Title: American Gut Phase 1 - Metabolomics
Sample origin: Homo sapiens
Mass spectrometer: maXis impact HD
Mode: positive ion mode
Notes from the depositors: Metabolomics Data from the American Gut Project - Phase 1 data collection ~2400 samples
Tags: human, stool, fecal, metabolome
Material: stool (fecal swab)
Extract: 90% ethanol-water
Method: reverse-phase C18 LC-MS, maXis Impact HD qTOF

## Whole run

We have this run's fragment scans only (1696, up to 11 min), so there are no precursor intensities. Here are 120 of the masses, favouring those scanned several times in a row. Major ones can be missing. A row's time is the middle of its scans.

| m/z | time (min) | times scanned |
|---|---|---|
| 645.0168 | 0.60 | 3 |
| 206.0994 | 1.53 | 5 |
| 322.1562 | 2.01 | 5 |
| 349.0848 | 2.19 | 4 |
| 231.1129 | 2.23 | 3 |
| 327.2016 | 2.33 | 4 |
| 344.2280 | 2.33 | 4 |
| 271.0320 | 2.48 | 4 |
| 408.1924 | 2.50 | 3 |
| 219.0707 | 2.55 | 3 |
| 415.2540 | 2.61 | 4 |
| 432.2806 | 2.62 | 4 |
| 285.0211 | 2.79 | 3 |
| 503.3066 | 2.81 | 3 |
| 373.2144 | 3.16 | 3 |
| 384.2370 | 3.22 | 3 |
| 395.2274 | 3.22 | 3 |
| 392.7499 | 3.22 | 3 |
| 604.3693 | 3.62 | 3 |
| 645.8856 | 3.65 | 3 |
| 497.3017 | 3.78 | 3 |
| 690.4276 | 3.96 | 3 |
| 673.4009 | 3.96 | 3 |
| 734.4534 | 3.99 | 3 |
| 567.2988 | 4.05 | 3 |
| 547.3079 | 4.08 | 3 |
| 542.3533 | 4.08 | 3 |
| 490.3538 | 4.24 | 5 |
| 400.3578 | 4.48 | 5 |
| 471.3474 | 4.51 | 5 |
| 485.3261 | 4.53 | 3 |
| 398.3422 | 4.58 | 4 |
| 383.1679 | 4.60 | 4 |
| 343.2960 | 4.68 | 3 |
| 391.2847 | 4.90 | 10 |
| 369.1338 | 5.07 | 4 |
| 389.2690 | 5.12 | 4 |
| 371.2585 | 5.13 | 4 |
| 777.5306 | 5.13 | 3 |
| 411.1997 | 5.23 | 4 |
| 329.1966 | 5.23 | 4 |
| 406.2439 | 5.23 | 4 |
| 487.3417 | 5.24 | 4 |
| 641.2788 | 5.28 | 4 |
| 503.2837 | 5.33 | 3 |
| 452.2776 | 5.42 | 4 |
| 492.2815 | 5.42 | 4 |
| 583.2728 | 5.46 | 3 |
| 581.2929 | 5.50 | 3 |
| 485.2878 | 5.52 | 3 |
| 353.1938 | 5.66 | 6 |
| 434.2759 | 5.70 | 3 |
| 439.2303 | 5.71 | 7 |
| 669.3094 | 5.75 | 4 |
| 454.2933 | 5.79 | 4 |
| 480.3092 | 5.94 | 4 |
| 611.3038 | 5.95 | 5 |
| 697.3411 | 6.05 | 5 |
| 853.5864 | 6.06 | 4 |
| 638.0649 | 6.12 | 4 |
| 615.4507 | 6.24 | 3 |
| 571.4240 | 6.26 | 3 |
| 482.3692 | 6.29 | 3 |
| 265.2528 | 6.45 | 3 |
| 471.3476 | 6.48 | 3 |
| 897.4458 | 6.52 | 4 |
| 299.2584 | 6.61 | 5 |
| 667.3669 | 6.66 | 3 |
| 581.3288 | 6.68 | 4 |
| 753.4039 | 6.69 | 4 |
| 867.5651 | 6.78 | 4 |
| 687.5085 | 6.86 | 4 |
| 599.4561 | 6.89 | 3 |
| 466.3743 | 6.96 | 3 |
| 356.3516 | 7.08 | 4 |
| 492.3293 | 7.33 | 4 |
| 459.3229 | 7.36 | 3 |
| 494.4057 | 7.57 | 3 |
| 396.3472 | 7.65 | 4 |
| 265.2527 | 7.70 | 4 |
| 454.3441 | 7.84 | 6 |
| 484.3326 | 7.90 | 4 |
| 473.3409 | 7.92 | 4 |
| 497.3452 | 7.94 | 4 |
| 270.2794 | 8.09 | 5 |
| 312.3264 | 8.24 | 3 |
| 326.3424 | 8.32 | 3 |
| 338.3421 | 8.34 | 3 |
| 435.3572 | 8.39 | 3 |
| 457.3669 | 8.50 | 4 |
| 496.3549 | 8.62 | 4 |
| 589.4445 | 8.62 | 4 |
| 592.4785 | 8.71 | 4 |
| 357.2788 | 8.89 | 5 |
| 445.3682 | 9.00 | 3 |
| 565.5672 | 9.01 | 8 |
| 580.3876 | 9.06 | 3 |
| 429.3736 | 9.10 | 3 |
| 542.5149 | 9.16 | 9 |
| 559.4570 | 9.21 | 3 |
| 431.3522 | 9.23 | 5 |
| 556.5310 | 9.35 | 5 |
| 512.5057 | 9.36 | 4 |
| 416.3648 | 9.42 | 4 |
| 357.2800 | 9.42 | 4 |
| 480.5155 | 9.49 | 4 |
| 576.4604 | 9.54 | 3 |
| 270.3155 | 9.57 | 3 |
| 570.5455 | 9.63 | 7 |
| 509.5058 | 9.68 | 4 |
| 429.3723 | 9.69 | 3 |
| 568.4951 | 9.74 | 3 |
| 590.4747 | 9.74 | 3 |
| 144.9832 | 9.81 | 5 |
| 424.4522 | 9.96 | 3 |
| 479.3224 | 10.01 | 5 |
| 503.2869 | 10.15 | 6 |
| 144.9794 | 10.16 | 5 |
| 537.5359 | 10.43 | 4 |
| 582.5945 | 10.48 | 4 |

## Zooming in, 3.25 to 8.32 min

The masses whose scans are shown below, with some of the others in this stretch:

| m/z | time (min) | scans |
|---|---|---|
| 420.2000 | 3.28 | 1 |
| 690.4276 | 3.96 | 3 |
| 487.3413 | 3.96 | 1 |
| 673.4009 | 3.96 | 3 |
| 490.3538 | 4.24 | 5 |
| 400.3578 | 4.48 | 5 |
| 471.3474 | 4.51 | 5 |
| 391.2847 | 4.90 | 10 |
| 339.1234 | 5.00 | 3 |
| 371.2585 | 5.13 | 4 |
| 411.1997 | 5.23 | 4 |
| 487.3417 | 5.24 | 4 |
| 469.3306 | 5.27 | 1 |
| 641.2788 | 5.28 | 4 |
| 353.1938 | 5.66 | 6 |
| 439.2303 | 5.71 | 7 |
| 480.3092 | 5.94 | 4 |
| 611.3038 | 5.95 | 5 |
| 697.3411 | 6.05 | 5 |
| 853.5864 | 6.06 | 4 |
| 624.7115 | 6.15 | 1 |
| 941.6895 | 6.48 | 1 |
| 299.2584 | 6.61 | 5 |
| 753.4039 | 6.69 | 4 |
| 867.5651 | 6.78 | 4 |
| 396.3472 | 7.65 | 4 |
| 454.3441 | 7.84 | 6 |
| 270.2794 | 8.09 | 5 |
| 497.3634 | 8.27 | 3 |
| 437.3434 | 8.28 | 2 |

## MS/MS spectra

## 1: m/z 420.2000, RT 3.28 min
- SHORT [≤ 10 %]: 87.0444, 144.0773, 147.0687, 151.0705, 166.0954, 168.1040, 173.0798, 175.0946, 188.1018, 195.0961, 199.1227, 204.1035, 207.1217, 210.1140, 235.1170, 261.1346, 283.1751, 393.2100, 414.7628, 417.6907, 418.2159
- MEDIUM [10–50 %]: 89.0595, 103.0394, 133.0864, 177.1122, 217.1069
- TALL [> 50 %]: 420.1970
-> Tentative composition C20H31NNaO7+. This ion alone may not settle the call. Estimated probability 0.85.
Peak assignments:
  87.0444: C4H7O2+
  89.0595: C4H9O2+
  103.0394: C4H7O3+
  133.0864: C6H13O3+
  144.0773: C8H11NNa+
  173.0798: C8H13O4+
  177.1122: C8H17O4+
  207.1217: C9H19O5+
  217.1069: C10H17O5+
  235.1170: C10H19O6+
  261.1346: C15H19NO3+•
  283.1751: C12H27O7+
  420.1970: C20H31NNaO7+ precursor

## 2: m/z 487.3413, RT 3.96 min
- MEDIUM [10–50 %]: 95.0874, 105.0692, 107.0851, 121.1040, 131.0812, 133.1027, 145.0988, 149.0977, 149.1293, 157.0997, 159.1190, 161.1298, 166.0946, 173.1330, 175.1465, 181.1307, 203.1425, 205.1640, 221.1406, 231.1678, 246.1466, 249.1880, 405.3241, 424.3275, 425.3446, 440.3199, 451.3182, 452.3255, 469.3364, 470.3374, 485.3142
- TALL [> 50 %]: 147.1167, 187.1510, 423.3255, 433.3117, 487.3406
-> Composition C30H47O5+; not identified further.

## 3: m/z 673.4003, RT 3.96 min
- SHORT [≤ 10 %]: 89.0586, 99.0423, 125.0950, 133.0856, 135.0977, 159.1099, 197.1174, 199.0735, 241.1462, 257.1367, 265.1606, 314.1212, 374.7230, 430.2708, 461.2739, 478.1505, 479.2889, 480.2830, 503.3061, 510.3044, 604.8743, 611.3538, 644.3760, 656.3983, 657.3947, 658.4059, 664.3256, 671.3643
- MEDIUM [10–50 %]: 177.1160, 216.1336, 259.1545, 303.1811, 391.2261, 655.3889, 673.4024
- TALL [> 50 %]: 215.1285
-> Tentative composition C31H61O15+. This scan alone may not settle the call.

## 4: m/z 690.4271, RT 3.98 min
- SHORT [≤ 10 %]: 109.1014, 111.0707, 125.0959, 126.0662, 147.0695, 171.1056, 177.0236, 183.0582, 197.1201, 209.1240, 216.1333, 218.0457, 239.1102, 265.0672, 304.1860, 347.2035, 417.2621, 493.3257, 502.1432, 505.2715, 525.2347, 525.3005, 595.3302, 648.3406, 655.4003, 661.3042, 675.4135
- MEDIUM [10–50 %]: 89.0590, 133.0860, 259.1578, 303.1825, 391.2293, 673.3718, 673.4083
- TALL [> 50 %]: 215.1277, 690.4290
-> Tentative composition C31H64NO15+. This ion alone may not settle the call. Estimated probability 0.72.
Peak assignments:
  89.0590: C4H9O2+
  133.0860: C6H13O3+
  215.1277: C11H19O4+
  303.1825: C18H25NO3+•
  595.3302: C28H51O13+
  690.4290: C31H64NO15+ precursor

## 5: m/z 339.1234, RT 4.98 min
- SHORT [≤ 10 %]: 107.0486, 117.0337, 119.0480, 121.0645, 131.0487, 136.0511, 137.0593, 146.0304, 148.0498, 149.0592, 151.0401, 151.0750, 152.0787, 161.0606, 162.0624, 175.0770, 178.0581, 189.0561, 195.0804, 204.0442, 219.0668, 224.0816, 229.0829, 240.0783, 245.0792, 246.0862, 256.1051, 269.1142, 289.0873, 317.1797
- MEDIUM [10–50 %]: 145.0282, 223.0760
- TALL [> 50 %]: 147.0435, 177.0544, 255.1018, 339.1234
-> Putatively Demethoxycurcumin (C20H18O5, [M+H]+): COc1cc(C=CC(=O)CC(=O)C=Cc2ccc(O)cc2)ccc1O. (Diarylheptanoids).
Peak assignments:
  119.0480: C8H7O+ from *C=Cc1ccc(O)cc1
  121.0645: C8H9O+ from *C=Cc1ccc(O)cc1
  131.0487: C9H7O+
  137.0593: C8H9O2+
  145.0282: C9H5O2+
  147.0435: C9H7O2+ coumaroyl acylium
  149.0592: C9H9O2+
  151.0750: C9H11O2+
  177.0544: C10H9O3+ feruloyl acylium
  195.0804: C14H11O+
  255.1018: C16H15O3+
  339.1234: C20H19O5+ precursor

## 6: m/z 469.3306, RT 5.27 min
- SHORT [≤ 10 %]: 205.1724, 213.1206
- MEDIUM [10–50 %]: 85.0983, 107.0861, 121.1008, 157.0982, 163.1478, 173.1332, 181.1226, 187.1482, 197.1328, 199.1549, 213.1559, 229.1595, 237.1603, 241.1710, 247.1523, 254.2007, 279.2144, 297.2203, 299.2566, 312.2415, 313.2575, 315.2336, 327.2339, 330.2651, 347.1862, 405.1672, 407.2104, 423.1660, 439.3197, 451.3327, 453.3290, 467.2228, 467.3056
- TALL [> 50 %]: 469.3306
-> Composition C30H45O4+; not identified further. This scan alone may not settle the call.

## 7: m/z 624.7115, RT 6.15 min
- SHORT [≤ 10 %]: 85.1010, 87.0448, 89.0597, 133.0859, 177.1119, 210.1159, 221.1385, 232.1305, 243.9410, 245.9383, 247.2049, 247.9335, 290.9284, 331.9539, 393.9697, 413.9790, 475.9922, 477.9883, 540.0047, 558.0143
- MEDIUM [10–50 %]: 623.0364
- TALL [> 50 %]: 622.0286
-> Fragments with one fitting formula: 133.0859 C6H13O3+, 89.0597 C4H9O2+.

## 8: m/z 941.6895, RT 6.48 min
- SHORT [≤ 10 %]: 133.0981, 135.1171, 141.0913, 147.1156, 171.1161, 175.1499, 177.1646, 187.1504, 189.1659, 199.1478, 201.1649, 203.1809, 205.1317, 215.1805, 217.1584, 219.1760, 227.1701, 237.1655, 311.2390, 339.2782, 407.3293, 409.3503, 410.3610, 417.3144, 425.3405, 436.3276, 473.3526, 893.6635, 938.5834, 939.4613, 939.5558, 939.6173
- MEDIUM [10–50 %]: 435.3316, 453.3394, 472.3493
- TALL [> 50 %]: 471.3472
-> Tentative composition C60H93O8+. Estimated probability 0.59.
Peak assignments:
  199.1478: C15H19+
  217.1584: C15H21O+
  435.3316: C23H47O7+
  453.3394: C23H49O8+
  471.3472: C30H47O4+

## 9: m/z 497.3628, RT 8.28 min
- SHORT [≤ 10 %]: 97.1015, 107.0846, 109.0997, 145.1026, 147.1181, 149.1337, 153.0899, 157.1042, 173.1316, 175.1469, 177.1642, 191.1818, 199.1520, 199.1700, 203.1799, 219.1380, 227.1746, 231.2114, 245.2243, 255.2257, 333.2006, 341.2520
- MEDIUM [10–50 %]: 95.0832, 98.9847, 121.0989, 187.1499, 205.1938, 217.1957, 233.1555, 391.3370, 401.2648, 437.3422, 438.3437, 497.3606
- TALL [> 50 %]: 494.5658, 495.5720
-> Tentative composition C32H49O4+. Some main peaks are unassigned, so the spectrum may be mixed.

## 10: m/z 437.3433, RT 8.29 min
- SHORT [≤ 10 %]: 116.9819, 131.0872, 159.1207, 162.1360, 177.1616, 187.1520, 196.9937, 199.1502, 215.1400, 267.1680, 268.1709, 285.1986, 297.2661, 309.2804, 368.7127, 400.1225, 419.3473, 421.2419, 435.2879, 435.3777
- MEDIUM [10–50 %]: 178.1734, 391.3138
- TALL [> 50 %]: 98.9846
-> Tentative composition C30H45O2+. This scan alone may not settle the call. Some main peaks are unassigned, so the spectrum may be mixed.

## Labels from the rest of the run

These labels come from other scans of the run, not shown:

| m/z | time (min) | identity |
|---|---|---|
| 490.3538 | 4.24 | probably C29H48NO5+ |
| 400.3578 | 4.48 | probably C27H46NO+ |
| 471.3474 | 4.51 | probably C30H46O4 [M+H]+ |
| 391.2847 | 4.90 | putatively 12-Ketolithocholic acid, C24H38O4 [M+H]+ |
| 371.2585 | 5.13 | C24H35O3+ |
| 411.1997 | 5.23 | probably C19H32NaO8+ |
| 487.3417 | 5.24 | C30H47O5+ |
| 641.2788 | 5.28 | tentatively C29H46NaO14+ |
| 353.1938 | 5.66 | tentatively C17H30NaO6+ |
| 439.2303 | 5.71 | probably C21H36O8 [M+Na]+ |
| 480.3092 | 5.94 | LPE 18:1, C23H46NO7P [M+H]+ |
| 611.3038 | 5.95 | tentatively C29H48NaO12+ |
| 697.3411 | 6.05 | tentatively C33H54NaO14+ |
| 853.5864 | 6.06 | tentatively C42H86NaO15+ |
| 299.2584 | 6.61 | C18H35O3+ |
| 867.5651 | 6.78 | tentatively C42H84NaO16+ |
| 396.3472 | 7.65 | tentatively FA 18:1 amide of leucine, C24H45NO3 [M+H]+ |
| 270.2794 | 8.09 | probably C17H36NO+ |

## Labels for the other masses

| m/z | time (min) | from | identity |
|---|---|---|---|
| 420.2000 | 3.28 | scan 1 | tentatively C20H31NNaO7+ |
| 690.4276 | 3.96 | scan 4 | tentatively C31H64NO15+ |
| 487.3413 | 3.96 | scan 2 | probably C30H47O5+ |
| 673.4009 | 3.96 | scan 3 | tentatively C31H61O15+, in a PEG-type series, so probably a contaminant |
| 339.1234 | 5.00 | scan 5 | putatively Demethoxycurcumin, C20H18O5 [M+H]+ |
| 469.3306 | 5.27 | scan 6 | probably C30H45O4+ |
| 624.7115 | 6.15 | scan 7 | not assigned |
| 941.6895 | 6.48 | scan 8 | tentatively C60H93O8+ |
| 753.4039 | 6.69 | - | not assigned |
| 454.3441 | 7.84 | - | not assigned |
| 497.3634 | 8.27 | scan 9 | tentatively C32H49O4+ (the spectrum may be mixed) |
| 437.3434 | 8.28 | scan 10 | tentatively C30H45O2+ (the spectrum may be mixed) |